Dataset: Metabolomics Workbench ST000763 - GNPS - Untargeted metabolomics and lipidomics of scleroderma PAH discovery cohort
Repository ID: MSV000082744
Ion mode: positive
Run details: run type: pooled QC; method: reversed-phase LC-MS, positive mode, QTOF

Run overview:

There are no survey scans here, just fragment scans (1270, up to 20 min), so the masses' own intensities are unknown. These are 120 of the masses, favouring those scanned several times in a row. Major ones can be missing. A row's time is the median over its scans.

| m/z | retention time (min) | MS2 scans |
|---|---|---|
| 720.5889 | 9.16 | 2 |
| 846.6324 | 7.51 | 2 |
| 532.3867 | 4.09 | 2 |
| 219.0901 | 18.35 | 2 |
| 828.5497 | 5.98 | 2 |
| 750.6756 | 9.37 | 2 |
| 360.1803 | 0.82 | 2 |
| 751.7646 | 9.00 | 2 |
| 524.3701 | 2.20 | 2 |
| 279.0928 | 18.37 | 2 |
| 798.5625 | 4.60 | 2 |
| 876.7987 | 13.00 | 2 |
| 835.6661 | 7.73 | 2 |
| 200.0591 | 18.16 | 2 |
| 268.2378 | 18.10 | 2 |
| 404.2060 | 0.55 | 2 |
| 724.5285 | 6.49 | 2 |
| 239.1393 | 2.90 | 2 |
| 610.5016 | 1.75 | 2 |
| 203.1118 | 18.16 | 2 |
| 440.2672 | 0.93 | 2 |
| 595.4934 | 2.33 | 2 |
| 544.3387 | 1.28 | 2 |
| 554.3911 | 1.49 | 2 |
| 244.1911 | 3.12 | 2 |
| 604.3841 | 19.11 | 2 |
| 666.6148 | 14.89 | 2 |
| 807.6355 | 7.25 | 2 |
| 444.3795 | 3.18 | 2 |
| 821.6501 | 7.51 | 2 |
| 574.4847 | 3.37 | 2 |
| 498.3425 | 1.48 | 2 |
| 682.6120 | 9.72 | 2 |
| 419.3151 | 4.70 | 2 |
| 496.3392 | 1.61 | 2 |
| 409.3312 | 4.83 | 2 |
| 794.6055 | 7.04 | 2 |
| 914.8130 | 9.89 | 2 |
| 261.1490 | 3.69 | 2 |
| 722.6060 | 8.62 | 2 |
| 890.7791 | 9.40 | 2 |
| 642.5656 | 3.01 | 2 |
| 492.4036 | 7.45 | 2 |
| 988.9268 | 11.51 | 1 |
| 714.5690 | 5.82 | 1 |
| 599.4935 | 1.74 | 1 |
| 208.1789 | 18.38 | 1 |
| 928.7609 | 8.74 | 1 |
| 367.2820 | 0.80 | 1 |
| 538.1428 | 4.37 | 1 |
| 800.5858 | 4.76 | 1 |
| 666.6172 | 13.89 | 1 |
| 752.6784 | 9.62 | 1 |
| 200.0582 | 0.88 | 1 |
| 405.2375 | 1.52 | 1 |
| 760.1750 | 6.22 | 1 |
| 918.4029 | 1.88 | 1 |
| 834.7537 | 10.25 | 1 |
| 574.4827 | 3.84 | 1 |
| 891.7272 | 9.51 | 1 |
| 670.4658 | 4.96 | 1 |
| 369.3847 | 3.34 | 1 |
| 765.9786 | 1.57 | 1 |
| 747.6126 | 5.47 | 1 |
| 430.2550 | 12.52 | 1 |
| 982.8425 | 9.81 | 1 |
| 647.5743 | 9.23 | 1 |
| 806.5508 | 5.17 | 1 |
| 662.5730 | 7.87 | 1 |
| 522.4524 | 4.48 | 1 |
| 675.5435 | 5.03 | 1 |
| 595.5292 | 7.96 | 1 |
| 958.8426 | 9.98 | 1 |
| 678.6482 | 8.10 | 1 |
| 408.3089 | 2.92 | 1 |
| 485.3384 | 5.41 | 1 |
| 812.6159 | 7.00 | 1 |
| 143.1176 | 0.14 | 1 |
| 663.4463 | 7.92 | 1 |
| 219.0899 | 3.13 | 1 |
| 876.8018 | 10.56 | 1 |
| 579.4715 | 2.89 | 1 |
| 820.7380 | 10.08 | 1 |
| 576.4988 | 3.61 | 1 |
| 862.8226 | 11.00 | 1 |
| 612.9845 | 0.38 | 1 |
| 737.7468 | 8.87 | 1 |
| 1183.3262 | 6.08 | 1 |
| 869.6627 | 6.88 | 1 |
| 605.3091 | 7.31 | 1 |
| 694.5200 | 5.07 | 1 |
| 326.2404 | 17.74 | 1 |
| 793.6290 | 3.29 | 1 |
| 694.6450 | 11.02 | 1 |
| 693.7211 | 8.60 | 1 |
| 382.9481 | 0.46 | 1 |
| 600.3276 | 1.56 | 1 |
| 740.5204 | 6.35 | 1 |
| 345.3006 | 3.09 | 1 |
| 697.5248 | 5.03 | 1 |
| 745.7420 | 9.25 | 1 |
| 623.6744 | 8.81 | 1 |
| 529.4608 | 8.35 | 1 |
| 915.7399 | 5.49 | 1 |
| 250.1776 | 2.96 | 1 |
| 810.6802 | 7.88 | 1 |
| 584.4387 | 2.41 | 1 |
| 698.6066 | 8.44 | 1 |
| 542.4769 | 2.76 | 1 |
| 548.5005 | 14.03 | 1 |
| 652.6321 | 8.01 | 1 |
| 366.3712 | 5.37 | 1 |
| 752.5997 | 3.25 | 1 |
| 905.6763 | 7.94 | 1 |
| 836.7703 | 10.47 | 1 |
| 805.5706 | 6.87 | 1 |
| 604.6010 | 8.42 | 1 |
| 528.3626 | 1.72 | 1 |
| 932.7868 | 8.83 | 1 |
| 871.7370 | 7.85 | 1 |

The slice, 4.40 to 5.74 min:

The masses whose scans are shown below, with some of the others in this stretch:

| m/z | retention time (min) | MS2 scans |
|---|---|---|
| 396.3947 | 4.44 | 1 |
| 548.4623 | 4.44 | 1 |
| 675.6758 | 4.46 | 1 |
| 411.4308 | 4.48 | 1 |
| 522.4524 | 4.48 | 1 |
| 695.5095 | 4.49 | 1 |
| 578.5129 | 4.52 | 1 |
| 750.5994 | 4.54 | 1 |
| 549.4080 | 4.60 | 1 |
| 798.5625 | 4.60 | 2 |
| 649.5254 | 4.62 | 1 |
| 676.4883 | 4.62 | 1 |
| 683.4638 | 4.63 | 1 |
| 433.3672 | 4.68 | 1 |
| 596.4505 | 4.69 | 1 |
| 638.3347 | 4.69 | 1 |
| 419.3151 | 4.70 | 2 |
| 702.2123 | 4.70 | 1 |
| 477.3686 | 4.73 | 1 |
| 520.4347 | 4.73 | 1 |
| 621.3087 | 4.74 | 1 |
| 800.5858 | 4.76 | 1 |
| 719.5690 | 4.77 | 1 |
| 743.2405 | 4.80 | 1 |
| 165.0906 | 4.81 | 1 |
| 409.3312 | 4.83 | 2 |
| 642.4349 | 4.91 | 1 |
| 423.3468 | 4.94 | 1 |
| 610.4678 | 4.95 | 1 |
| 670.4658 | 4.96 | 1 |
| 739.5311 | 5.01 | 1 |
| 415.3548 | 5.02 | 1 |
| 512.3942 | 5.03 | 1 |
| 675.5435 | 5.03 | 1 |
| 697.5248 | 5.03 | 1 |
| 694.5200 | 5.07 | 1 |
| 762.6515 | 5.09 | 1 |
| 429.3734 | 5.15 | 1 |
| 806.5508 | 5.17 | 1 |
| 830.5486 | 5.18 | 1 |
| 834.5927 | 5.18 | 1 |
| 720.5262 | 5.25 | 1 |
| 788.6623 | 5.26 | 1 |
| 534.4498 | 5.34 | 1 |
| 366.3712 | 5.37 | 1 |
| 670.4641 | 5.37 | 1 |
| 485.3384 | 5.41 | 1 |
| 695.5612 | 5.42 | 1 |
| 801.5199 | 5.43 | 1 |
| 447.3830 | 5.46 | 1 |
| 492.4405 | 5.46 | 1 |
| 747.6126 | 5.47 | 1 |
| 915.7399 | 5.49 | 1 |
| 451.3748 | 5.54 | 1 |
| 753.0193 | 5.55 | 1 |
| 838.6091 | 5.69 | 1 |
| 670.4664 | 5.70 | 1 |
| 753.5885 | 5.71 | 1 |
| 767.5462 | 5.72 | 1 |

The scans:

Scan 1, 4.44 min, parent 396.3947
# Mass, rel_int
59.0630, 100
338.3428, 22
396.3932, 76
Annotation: Tentative composition C24H50N3O+. Another ion of the same compound would help confirm this. Much of the strong signal is not assigned to this ion.

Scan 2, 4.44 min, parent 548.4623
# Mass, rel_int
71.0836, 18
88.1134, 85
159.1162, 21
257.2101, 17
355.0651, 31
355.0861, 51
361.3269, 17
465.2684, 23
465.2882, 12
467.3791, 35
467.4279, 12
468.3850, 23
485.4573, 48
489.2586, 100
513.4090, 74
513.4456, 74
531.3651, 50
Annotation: Reads as siloxane background ion. This scan alone may not settle the call. Confidence 0.87.

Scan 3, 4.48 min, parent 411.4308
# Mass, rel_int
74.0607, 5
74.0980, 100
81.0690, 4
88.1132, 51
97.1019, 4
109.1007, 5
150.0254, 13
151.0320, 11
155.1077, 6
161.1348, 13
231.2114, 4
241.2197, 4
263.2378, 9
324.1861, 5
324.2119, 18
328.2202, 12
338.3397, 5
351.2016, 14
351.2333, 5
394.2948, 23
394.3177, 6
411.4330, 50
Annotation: Tentative composition C26H55N2O+.

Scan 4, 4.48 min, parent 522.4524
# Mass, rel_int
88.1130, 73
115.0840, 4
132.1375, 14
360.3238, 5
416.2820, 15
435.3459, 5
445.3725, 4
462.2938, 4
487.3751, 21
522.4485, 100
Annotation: Small ions: 88.1130 C5H14N+. Tentative formulas, best first: C32H60NO4+, score 0.44. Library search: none.

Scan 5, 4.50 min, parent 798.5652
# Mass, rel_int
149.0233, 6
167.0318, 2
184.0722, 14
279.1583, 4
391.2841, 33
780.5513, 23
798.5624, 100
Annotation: C44H81NO9P+; most likely C44H80NO9P as [M+H]+. No structure assigned. Confidence 0.89. Class: Glycerophospholipids.
Annotated peaks:
798.5624: precursor
780.5513: C44H79NO8P+ (loss of H2O)
391.2841: C24H39O4+
279.1583: C16H23O4+
149.0233: C8H5O3+

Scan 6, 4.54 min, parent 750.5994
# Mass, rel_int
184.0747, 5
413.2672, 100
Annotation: Tentative formulas, best first: C41H85NO8P+, score 0.75. If right, neutral C41H84NO8P, [M+H]+. Assuming C41H85NO8P+: assigned product ions: 413.2672 C19H42O7P+, 184.0747 C5H15NO4P+. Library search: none.

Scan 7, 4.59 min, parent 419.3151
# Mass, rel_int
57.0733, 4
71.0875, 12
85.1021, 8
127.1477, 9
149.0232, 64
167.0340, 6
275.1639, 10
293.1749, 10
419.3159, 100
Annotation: [M+H]+ of C26H42O4; probably Diisononyl phthalate, CC(C)CCCCCCOC(=O)c1ccccc1C(=O)OCCCCCCC(C)C or a near isomer. Confidence 0.76.
Annotated peaks:
419.3159: precursor
293.1749: C17H25O4+
275.1639: C17H23O3+
167.0340: C8H7O4+
149.0232: C8H5O3+
127.1477: C9H19+
85.1021: C6H13+

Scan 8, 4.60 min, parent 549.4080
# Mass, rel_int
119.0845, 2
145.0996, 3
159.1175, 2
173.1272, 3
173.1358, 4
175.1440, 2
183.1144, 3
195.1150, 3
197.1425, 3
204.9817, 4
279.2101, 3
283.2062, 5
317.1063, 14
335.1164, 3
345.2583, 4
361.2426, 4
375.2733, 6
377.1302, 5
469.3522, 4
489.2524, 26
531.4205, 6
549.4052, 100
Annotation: Small ions: 159.1175 C12H15+. No confident formula. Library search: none.

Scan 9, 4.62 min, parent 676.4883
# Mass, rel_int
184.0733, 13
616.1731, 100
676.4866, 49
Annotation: Tentative composition C36H71NO8P+. Much of the strong signal is not assigned to this ion.

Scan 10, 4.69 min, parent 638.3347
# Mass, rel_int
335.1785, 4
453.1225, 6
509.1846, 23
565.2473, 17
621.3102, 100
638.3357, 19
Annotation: Tentative composition C33H54NO7P2+. Confidence 0.59.
Annotated peaks:
638.3357: precursor
621.3102: C33H51O7P2+ (loss of NH3)
565.2473: C29H43O7P2+ (loss of C4H11N)
509.1846: C25H35O7P2+
453.1225: C21H27O7P2+
Chance of each structure for C33H50O7P2 [M+NH4]+:
CC(C)(C)c1ccc(OP2OCC3(CO2)COP(=O)(Oc2ccc(C(C)(C)C)cc2C(C)(C)C)OC3)c(C(C)(C)C)c1: 39%
none of these: 61%

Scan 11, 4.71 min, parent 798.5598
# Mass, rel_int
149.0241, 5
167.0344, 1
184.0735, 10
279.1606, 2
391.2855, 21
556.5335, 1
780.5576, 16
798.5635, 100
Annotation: Tentatively the lipid PC 36:4;O (C44H80NO9P, [M+H]+). This scan alone may not settle the call. Confidence 0.59.
Annotated peaks:
798.5635: precursor
780.5576: C44H79NO8P+ (loss of H2O)
556.5335: C34H70NO4+
391.2855: C24H39O4+
279.1606: C16H23O4+
184.0735: C5H15NO4P+
167.0344: C8H7O4+
149.0241: C8H5O3+

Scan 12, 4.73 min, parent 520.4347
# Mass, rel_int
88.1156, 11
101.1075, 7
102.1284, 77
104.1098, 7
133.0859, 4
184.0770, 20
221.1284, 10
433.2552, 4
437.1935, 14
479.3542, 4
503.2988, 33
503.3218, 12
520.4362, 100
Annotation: Small ions: 102.1284 C6H16N+, 101.1075 C5H13N2+. No confident formula. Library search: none.

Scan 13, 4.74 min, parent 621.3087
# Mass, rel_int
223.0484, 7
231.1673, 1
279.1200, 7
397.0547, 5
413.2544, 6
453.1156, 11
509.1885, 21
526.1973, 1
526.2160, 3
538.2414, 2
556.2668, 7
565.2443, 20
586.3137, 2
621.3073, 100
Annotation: The ion is C33H51O7P2+. This scan alone may not settle the call.

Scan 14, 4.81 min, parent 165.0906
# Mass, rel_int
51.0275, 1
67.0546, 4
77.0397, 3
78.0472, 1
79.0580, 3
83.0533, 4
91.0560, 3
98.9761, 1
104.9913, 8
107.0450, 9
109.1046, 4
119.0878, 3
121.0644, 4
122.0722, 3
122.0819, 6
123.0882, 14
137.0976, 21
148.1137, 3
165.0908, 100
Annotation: C10H13O2+; most likely C10H12O2 as [M+H]+. No structure assigned.

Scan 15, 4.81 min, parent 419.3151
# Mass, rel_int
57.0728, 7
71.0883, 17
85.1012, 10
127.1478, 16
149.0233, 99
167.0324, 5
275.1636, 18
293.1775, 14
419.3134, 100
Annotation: [M+H]+ of C26H42O4; probably Diisononyl phthalate, CC(C)CCCCCCOC(=O)c1ccccc1C(=O)OCCCCCCC(C)C or a near isomer. Confidence 0.76.
Annotated peaks:
419.3134: precursor
275.1636: C17H23O3+
149.0233: C8H5O3+
127.1478: C9H19+
85.1012: C6H13+

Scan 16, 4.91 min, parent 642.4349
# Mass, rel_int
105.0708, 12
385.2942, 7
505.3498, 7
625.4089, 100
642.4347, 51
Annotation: Tentative composition C38H60NO7+. Confidence 0.51.
Annotated peaks:
642.4347: precursor
625.4089: C38H57O7+ (loss of NH3)
385.2942: C22H41O5+
105.0708: C8H9+
Chance of each structure for C38H56O7 [M+NH4]+:
CCCCCCCCCCCCCCCC(=O)OCC(O)C1OC(c2ccc(C)cc2)OC2COC(c3ccc(C)cc3)OC21 (in silico): 10%
none of these: 90%

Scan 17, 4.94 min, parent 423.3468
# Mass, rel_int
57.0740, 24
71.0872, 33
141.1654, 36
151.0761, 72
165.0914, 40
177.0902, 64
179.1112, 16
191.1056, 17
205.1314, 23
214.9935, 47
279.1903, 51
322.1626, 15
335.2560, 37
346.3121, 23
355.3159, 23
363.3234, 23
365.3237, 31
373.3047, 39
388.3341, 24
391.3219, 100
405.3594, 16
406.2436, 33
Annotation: Mass differences fit CH4O to 391.3219. No confident formula. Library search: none.

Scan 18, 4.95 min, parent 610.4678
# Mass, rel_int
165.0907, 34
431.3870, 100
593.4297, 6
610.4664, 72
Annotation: [M+NH4]+ of C35H60O7; a weak lead is Cc1c(C)c2c(c(C)c1OC1OC(CO)C(O)C(O)C1O)CCC(C)(CCCC(C)CCCC(C)CCCC(C)C)O2 or something close to it. Confidence 0.67. Class: Prenol lipids.
Annotated peaks:
610.4664: precursor
431.3870: C29H51O2+
165.0907: C10H13O2+

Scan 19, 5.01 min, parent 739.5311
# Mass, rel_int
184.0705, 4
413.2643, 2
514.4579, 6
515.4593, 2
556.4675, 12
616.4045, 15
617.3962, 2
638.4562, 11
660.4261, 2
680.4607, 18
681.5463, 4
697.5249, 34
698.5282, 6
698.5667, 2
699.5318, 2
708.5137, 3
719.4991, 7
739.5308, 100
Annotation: Mass differences fit C2H2O to 697.5249, C3H9N to 680.4607. No confident formula. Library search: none.

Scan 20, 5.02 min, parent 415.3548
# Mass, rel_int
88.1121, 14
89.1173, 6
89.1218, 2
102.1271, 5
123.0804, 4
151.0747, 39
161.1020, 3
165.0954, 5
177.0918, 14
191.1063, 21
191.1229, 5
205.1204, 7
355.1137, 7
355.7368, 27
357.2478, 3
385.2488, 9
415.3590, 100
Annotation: Tentative composition C28H47O2+. This scan alone may not settle the call.

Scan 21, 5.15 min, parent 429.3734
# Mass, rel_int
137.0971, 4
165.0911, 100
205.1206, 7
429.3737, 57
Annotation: The ion is C29H49O2+. This scan alone may not settle the call. Confidence 0.93.
Annotated peaks:
429.3737: precursor
165.0911: C10H13O2+
137.0971: C9H13O+

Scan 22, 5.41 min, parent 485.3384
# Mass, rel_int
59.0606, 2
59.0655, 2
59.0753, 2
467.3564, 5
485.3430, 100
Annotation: The ion is C29H50KO3+. Another ion of the same compound would help confirm this.

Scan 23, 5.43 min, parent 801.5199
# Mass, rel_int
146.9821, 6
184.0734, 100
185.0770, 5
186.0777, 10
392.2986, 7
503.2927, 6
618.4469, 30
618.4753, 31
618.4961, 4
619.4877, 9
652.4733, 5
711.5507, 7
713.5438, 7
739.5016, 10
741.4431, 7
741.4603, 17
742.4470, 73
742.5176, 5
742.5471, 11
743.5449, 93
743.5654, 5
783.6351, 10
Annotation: Tentative composition C44H76NNaO8P+. The selected precursor is its M+1 isotope peak. Confidence 0.63.

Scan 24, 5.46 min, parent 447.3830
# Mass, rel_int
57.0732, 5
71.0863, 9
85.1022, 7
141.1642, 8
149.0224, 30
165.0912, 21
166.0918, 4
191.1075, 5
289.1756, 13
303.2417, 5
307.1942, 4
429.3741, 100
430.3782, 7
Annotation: [M+H]+ of C29H50O3; a weak lead is Tocopherylquinone, CC1=C(C)C(=O)C(CCC(C)(O)CCCC(C)CCCC(C)CCCC(C)C)=C(C)C1=O or something close to it. Confidence 0.57. Class: Prenol lipids.
Annotated peaks:
429.3741: C29H49O2+ (loss of H2O)
191.1075: C12H15O2+
165.0912: C10H13O2+
141.1642: C10H21+
85.1022: C6H13+
71.0863: C5H11+

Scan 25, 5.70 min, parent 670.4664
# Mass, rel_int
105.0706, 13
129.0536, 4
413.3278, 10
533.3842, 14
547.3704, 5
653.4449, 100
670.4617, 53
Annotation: Mass differences fit NH3 to 653.4449. Small ions: 105.0706 C8H9+. No confident formula. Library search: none.

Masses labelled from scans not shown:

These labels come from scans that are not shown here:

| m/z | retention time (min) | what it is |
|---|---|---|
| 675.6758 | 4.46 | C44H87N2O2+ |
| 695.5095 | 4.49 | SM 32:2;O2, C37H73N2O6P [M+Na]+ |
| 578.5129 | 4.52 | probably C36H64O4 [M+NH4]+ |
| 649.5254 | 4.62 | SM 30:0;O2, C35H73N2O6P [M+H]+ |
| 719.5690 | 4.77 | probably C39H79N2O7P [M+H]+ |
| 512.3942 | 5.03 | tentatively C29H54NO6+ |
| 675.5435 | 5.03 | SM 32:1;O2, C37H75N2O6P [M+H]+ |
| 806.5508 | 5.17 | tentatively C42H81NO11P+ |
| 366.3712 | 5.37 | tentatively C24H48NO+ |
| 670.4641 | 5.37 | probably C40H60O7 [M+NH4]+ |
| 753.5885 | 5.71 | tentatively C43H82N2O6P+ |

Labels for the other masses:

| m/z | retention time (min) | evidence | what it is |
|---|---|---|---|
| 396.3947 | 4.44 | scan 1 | tentatively C24H50N3O+ (the spectrum may be mixed) |
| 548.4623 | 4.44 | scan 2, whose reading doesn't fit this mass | unknown |
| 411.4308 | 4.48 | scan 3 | tentatively C26H55N2O+ |
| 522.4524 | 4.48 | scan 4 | unknown |
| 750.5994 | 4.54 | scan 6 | unknown |
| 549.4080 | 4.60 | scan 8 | unknown |
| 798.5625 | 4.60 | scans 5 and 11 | tentatively PC 36:4;O, C44H80NO9P [M+H]+ |
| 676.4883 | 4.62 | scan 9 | tentatively C36H71NO8P+ (the spectrum may be mixed) |
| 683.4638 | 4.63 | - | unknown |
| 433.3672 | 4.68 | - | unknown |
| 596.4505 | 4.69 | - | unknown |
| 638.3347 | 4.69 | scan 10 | tentatively C33H54NO7P2+ |
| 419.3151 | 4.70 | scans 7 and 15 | likely Diisononyl phthalate or an isomer, C26H42O4 [M+H]+, usually a lab contaminant |
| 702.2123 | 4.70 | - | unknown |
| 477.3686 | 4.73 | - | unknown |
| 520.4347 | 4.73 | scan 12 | unknown |
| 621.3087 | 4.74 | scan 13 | probably C33H51O7P2+ |
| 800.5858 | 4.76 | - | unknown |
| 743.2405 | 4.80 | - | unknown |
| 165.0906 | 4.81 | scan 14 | probably C10H12O2 [M+H]+ |
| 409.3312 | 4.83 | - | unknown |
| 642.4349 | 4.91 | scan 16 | tentatively C38H60NO7+ |
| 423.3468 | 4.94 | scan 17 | unknown |
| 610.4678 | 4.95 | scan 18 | tentatively Cc1c(C)c2c(c(C)c1OC1OC(CO)C(O)C(O)C1O)CCC(C)(CCCC(C)CCCC(C)CCCC(C)C)O2 or an isomer, C35H60O7 [M+NH4]+ |
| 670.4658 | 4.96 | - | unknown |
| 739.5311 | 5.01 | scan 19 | unknown |
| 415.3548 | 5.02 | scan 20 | tentatively C28H47O2+ |
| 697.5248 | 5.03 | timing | probably [M+Na]+ of the molecule that gives 675.5435 (SM 32:1;O2) |
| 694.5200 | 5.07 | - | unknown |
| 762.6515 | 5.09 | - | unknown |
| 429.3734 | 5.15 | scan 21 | probably C29H49O2+ |
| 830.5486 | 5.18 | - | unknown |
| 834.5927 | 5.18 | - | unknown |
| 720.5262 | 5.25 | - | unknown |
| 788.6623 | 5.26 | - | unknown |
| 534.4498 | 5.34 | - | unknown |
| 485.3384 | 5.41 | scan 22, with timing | probably [M+K]+ of the molecule that gives 447.3830 (tentatively Tocopherylquinone or an isomer) |
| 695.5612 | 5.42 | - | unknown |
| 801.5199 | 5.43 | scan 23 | perhaps an isotope peak of C44H76NNaO8P+ |
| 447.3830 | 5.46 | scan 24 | tentatively Tocopherylquinone or an isomer, C29H50O3 [M+H]+ |
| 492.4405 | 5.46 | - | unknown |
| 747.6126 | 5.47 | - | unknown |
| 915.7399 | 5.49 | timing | probably [2M+Na]+ of the molecule that gives 447.3830 (tentatively Tocopherylquinone or an isomer) |
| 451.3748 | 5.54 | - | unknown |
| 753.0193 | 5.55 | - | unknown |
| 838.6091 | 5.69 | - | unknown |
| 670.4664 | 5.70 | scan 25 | unknown |
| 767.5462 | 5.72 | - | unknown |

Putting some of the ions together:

- At 5.03 min, 2 masses probably come from one molecule, SM 32:1;O2 (C37H75N2O6P): 675.5435 [M+H]+ and 697.5248 [M+Na]+.
- At 5.46 min, 3 masses probably come from one molecule, tentatively Tocopherylquinone or an isomer (C29H50O3): 447.3830 [M+H]+, 485.3384 [M+K]+ and 915.7399 [2M+Na]+.